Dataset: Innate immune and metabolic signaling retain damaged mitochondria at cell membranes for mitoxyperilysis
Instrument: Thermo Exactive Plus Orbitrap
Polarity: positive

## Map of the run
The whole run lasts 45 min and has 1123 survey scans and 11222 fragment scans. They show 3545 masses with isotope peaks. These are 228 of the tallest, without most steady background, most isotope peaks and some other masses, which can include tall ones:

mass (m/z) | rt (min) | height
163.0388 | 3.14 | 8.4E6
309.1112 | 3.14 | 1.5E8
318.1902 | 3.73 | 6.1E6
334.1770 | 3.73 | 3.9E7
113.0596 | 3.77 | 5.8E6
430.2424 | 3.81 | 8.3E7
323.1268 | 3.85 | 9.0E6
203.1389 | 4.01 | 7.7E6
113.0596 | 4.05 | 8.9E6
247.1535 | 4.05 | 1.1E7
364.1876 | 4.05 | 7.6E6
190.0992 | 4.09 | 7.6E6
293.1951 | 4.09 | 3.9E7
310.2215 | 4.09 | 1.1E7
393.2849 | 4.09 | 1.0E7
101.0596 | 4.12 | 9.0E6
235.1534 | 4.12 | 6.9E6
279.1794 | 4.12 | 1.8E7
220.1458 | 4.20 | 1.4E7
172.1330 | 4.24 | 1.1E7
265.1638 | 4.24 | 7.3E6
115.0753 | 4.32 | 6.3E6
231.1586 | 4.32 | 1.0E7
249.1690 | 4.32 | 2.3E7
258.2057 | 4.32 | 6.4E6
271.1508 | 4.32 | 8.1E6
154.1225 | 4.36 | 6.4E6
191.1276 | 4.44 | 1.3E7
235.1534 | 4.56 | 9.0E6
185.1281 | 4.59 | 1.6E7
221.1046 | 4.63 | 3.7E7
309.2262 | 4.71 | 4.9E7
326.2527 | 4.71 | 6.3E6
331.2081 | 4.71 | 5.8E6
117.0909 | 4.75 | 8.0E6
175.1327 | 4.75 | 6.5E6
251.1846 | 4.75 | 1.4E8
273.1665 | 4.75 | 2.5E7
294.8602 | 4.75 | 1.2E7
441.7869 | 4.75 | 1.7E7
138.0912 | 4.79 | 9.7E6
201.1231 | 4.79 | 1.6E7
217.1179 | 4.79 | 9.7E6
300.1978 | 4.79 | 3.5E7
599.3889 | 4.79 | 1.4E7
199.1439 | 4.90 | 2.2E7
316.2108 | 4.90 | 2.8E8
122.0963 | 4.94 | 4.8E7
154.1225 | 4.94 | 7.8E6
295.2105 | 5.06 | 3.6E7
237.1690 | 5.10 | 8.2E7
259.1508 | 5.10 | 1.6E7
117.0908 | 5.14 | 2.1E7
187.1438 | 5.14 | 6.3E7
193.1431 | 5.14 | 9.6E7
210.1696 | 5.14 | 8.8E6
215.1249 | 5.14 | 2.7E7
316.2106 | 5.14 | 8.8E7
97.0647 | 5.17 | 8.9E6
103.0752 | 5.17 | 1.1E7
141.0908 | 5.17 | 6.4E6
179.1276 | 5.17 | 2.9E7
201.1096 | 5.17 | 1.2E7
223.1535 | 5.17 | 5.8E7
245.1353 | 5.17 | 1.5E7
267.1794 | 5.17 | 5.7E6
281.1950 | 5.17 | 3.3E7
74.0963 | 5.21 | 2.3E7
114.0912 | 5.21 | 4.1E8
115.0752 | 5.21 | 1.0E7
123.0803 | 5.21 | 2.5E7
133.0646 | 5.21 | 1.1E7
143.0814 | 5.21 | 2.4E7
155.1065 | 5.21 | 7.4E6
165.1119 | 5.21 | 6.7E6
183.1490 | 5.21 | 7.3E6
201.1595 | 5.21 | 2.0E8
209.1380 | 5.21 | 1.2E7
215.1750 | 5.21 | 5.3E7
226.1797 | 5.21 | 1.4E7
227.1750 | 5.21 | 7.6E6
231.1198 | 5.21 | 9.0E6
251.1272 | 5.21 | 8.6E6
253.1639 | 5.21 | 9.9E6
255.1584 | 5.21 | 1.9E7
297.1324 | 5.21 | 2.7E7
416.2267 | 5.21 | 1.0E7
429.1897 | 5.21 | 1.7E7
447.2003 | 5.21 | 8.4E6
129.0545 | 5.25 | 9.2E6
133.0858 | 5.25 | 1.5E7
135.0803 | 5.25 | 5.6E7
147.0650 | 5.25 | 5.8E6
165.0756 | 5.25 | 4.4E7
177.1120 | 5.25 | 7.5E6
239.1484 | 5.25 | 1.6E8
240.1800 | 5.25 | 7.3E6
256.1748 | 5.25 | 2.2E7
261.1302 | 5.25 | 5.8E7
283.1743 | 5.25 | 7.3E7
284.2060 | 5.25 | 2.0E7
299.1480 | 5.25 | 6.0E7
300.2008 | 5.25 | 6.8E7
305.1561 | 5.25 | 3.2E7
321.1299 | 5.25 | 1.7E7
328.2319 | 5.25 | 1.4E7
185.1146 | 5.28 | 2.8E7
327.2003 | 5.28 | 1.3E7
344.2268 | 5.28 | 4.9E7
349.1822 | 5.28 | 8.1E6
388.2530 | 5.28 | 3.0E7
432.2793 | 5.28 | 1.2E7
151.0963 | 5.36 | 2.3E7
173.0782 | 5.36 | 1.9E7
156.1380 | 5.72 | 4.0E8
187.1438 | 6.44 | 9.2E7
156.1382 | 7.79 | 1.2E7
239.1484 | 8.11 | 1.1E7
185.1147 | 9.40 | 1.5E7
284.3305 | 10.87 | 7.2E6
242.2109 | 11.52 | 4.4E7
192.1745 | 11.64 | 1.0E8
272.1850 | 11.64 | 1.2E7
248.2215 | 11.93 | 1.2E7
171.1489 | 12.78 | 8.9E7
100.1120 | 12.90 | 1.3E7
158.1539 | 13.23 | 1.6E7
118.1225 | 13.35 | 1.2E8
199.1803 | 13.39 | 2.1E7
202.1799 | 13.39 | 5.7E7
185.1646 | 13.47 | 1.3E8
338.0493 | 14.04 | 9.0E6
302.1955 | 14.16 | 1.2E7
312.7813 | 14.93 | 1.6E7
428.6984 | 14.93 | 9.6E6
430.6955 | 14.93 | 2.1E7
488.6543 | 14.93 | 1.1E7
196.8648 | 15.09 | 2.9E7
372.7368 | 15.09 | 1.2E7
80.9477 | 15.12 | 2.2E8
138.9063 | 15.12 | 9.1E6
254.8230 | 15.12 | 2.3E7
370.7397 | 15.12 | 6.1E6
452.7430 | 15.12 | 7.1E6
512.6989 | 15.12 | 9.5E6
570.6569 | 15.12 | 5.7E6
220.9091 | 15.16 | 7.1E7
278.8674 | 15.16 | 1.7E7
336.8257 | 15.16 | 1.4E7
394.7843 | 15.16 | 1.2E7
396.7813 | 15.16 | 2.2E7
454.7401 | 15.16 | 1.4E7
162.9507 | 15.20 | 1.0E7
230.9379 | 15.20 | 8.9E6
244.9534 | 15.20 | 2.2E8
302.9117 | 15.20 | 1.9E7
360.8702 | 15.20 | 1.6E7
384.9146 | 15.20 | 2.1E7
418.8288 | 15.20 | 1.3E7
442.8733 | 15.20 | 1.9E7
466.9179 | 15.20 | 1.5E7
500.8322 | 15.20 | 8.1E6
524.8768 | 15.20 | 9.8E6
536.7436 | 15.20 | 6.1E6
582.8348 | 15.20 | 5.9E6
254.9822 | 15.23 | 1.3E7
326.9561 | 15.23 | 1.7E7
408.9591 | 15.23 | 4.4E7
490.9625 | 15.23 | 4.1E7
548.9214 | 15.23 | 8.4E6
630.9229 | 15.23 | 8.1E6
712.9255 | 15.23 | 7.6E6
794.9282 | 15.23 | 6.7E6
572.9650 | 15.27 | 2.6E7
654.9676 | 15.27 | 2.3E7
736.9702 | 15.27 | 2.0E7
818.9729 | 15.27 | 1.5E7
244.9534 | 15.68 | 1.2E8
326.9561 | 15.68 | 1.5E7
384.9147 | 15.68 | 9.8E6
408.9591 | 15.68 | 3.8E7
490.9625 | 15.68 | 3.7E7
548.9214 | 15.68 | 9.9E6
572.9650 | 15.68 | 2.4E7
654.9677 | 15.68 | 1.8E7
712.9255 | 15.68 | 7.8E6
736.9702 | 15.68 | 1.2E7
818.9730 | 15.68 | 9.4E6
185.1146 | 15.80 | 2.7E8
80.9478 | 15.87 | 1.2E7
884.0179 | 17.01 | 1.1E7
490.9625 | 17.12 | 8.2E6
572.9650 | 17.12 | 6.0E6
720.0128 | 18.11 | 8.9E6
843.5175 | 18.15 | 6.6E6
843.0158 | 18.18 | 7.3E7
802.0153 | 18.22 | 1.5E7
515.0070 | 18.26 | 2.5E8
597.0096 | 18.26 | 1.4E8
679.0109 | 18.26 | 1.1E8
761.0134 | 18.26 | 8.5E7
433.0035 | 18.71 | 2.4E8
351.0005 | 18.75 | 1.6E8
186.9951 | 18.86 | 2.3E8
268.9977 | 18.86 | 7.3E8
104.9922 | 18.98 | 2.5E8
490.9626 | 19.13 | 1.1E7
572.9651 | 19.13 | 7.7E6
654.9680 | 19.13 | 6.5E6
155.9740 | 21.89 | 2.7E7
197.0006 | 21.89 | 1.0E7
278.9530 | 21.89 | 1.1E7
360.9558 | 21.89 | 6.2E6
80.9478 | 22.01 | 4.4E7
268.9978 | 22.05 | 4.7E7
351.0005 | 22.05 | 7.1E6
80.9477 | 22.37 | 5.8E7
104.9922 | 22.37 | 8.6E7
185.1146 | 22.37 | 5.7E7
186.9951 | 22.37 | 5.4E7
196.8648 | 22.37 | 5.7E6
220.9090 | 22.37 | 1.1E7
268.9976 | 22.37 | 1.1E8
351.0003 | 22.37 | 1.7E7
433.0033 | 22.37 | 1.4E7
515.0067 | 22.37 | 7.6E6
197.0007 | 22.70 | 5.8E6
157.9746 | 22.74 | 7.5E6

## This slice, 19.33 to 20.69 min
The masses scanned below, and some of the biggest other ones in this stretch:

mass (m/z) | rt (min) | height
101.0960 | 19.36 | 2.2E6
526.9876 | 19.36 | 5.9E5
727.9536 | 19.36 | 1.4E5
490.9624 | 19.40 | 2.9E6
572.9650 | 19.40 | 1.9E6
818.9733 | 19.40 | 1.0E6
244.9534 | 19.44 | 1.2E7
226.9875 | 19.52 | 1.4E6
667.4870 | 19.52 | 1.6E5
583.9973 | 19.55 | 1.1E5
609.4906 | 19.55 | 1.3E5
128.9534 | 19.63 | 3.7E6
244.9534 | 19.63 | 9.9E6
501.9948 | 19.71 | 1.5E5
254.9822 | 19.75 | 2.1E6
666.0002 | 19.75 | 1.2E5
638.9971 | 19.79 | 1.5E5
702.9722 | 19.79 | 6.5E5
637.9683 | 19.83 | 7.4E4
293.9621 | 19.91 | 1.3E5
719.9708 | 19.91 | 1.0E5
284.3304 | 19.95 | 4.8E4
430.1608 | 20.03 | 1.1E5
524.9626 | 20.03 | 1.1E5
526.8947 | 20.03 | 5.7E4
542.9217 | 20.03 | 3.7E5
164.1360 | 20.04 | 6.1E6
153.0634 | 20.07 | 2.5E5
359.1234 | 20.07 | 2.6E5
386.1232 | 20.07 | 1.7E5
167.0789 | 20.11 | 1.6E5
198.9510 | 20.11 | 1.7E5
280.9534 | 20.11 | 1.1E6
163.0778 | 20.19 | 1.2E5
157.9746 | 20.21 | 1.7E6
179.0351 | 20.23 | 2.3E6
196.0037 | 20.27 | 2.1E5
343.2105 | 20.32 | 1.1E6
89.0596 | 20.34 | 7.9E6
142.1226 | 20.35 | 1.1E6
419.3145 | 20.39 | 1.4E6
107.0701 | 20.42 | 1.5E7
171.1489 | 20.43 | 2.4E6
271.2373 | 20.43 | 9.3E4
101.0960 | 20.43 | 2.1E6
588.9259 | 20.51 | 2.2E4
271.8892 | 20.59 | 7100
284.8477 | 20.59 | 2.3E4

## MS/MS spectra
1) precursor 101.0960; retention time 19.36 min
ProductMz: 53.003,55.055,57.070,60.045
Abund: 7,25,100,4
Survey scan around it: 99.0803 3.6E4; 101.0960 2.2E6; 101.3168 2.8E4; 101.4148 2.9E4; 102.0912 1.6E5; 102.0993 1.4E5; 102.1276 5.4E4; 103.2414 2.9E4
Likely formula C6H12O ([M+H]+, ion C6H13O+).
Ranked candidates: n-Butyl vinyl ether, C=COCCCC as [M+H]+ 16%; 2-Butoxyethanol, CCCCOCCO as [M+H-H2O]+ 4%; 1-ethenoxy-2-methylpropane, C=COCC(C)C as [M+H]+ 4%; 3-methylpentanal, CCC(C)CC=O as [M+H]+ 3%; 3,3-Dimethylbutyraldehyde, CC(C)(C)CC=O as [M+H]+ 3%; none of these 70%
Peak assignments: 57.070: C4H9+; 55.055: C4H7+

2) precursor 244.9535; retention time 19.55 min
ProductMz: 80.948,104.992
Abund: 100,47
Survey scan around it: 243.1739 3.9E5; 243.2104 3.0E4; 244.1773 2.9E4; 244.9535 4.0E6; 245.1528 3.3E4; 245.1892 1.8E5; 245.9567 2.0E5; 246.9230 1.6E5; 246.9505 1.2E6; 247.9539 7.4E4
Likely inorganic or metal-containing ion.

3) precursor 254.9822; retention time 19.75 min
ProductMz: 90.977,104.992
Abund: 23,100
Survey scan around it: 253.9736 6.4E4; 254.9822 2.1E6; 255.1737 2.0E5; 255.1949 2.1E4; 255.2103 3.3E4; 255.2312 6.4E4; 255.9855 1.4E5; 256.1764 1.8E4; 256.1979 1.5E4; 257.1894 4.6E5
Probably not a sample metabolite as such: salt cluster ion, C5H7O6Na4+.

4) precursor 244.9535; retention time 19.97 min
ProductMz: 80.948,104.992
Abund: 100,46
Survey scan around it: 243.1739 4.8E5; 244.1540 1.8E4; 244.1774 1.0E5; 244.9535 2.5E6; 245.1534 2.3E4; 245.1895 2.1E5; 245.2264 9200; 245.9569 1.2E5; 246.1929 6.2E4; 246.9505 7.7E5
Likely inorganic or metal-containing ion.

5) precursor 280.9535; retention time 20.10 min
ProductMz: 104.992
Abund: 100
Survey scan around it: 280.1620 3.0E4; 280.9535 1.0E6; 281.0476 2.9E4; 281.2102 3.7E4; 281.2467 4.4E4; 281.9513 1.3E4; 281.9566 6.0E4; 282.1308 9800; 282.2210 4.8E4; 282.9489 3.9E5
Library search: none. Ranked ion formulas (unconfirmed): C6H7N2O5P2S+, score 0.09.

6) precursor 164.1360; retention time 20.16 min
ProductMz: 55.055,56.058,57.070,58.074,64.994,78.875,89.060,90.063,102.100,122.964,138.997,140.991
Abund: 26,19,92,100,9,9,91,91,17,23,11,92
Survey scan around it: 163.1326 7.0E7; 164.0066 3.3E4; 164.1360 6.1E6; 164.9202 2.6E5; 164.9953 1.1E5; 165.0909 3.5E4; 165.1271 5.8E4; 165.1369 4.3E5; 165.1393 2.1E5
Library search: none. No confident formula.

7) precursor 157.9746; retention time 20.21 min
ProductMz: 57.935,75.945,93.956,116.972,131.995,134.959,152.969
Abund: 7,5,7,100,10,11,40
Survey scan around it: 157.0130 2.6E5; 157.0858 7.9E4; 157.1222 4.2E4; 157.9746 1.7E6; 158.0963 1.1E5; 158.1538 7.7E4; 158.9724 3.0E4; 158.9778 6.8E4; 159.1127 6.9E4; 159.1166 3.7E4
Likely inorganic or metal-containing ion.

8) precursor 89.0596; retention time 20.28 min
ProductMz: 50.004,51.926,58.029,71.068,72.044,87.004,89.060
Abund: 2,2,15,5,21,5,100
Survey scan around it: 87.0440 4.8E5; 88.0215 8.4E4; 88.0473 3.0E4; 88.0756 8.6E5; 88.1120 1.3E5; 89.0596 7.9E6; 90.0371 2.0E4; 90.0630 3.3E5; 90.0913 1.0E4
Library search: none. No confident formula. Low-mass fragments fit 58.029 C2H4NO+.

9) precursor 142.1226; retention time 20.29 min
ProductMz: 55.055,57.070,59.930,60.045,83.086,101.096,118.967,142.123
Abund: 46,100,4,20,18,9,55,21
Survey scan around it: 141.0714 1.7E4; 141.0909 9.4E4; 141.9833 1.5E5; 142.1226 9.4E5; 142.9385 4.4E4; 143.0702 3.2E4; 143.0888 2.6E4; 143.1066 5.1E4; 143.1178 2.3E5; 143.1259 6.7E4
Ion formula probably C8H16NO+.
Peak assignments: 142.123: C8H16NO+ (precursor); 101.096: C6H13O+; 83.086: C6H11+; 60.045: C2H6NO+; 57.070: C4H9+; 55.055: C4H7+

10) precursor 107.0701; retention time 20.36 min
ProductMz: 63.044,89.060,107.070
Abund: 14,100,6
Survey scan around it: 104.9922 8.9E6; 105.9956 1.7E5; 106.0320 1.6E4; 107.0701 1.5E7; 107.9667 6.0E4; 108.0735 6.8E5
[M+H]+ of C4H10O3, probably Diethylene glycol, OCCOCCO.
Ranked candidates for C4H10O3 [M+H]+: Diethylene glycol, OCCOCCO 71%; none of these 29%
Peak assignments: 107.070: C4H11O3+ (precursor); 89.060: C4H9O2+; 63.044: C2H7O2+

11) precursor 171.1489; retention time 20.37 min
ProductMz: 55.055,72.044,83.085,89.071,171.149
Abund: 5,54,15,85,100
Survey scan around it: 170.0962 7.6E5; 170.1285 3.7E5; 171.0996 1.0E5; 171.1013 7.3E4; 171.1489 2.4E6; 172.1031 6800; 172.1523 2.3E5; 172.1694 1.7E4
Likely formula C9H18N2O ([M+H]+, ion C9H19N2O+).
Ranked candidates for C9H18N2O [M+H]+: 3-Cyclohexyl-1,1-dimethylurea, CN(C)C(=O)NC1CCCCC1 28%; none of these 72%
Peak assignments: 171.149: C9H19N2O+ (precursor); 89.071: C3H9N2O+; 83.085: C6H11+; 72.044: C3H6NO+; 55.055: C4H7+

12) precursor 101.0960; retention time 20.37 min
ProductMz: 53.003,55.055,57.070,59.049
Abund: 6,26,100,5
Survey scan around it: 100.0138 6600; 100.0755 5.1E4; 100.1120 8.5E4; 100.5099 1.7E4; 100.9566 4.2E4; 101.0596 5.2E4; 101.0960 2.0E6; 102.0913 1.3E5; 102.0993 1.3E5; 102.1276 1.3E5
Likely formula C6H12O ([M+H]+, ion C6H13O+). Likely class: Organooxygen compounds.
Ranked candidates: n-Butyl vinyl ether, C=COCCCC as [M+H]+ 16%; 2-Butoxyethanol, CCCCOCCO as [M+H-H2O]+ 4%; 1-ethenoxy-2-methylpropane, C=COCC(C)C as [M+H]+ 4%; 3-methylpentanal, CCC(C)CC=O as [M+H]+ 3%; 3,3-Dimethylbutyraldehyde, CC(C)(C)CC=O as [M+H]+ 3%; none of these 70%
Peak assignments: 59.049: C3H7O+; 57.070: C4H9+; 55.055: C4H7+

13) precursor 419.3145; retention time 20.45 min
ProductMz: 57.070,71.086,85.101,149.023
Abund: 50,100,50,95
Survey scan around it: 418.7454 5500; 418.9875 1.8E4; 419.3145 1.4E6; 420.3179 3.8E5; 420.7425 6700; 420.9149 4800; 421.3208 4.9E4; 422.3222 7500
Formula C26H42O4 ([M+H]+), rings plus double bonds: 6. No structure assigned.
Peak assignments: 149.023: C8H5O3+; 85.101: C6H13+; 71.086: C5H11+; 57.070: C4H9+

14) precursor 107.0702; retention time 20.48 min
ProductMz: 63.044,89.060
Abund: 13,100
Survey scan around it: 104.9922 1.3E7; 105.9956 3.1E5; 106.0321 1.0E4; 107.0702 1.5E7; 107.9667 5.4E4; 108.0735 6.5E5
Ion formula C4H11O3+; adduct and structure open.
Ranked candidates for C4H10O3 [M+H]+: Diethylene glycol, OCCOCCO 11%; 1,2,4-Butanetriol, OCCC(O)CO 6%; none of these 83%
Peak assignments: 89.060: C4H9O2+; 63.044: C2H7O2+

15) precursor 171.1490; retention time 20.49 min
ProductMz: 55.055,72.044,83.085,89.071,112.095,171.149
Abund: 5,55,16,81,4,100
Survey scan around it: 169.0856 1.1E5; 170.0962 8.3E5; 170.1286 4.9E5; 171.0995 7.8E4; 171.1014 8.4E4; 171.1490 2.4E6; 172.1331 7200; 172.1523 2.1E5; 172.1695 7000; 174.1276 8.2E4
Likely formula C9H18N2O ([M+H]+, ion C9H19N2O+).
Ranked candidates for C9H18N2O [M+H]+: 3-Cyclohexyl-1,1-dimethylurea, CN(C)C(=O)NC1CCCCC1 28%; none of these 72%
Peak assignments: 171.149: C9H19N2O+ (precursor); 89.071: C3H9N2O+; 83.085: C6H11+; 72.044: C3H6NO+; 55.055: C4H7+

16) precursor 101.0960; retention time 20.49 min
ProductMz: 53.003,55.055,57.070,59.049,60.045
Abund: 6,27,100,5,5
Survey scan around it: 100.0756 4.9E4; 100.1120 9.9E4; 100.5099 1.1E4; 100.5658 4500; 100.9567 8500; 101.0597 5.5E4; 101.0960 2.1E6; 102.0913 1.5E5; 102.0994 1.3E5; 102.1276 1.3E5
Likely formula C6H12O ([M+H]+, ion C6H13O+).
Ranked candidates: n-Butyl vinyl ether, C=COCCCC as [M+H]+ 16%; 2-Butoxyethanol, CCCCOCCO as [M+H-H2O]+ 4%; 1-ethenoxy-2-methylpropane, C=COCC(C)C as [M+H]+ 4%; 3-methylpentanal, CCC(C)CC=O as [M+H]+ 3%; 3,3-Dimethylbutyraldehyde, CC(C)(C)CC=O as [M+H]+ 3%; none of these 70%
Peak assignments: 59.049: C3H7O+; 57.070: C4H9+; 55.055: C4H7+

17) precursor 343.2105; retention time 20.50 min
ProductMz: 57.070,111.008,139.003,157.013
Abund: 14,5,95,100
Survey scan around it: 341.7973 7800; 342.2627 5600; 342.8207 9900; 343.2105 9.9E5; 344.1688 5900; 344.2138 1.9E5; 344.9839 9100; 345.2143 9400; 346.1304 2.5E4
Tentatively tributyl (Z)-prop-1-ene-1,2,3-tricarboxylate, CCCCOC(=O)C=C(CC(=O)OCCCC)C(=O)OCCCC or a related isomer (C18H30O6, [M+H]+).
Peak assignments: 157.013: C6H5O5+; 111.008: C5H3O3+; 57.070: C4H9+

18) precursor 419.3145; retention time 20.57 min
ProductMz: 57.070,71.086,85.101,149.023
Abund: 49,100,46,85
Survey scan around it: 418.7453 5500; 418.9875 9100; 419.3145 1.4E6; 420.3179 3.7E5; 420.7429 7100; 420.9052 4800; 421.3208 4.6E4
Ion C26H43O4+; neutral C26H42O4, RDBE 6; structure open.
Peak assignments: 149.023: C8H5O3+; 85.101: C6H13+; 71.086: C5H11+; 57.070: C4H9+

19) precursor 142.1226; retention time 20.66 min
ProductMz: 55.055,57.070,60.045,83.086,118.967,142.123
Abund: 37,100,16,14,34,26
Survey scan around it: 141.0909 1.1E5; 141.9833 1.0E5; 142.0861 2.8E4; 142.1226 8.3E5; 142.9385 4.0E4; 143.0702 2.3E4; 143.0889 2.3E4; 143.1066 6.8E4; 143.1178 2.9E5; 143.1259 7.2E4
Ion formula probably C8H16NO+.
Peak assignments: 142.123: C8H16NO+ (precursor); 83.086: C6H11+; 60.045: C2H6NO+; 57.070: C4H9+; 55.055: C4H7+

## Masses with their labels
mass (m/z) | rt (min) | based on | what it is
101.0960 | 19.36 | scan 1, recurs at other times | probably C6H12O [M+H]+ (perhaps background, or a peak's tail)
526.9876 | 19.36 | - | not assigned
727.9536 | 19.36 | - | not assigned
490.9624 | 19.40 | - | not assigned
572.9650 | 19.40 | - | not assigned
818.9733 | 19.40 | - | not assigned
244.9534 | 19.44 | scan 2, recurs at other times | probably an inorganic or metal-containing ion (perhaps background, or a peak's tail)
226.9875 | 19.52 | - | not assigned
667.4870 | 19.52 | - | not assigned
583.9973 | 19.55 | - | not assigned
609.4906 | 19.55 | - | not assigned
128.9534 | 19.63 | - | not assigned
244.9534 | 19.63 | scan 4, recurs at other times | probably an inorganic or metal-containing ion (perhaps background, or a peak's tail)
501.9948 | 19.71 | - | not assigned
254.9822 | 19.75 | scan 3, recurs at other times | probably a salt cluster ion (perhaps background, or a peak's tail)
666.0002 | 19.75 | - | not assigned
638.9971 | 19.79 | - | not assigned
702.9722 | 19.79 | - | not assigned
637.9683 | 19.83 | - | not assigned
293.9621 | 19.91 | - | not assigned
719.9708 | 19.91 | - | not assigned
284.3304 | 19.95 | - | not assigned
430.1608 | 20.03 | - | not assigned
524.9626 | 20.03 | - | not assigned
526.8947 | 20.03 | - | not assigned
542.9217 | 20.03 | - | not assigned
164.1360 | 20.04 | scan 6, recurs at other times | not assigned (perhaps background, or a peak's tail)
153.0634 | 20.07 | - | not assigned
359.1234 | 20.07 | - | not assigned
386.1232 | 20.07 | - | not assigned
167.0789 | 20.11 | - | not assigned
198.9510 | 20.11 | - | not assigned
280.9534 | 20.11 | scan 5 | not assigned
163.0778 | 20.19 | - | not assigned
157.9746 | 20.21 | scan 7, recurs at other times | probably an inorganic or metal-containing ion (perhaps background, or a peak's tail)
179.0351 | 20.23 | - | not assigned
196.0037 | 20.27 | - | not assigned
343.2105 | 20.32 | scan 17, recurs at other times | tentatively tributyl (Z)-prop-1-ene-1,2,3-tricarboxylate or an isomer, C18H30O6 [M+H]+, usually a lab contaminant (perhaps background, or a peak's tail)
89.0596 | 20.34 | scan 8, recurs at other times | not assigned (perhaps background, or a peak's tail)
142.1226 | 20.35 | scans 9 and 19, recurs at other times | tentatively C8H16NO+ (perhaps background, or a peak's tail)
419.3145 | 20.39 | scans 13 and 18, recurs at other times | probably C26H42O4 [M+H]+ (perhaps background, or a peak's tail)
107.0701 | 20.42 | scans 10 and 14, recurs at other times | likely Diethylene glycol, C4H10O3 [M+H]+, usually a lab contaminant (perhaps background, or a peak's tail)
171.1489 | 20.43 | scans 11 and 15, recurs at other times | probably C9H18N2O [M+H]+ (perhaps background, or a peak's tail)
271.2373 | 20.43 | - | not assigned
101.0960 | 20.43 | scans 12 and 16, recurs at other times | probably C6H12O [M+H]+ (perhaps background, or a peak's tail)
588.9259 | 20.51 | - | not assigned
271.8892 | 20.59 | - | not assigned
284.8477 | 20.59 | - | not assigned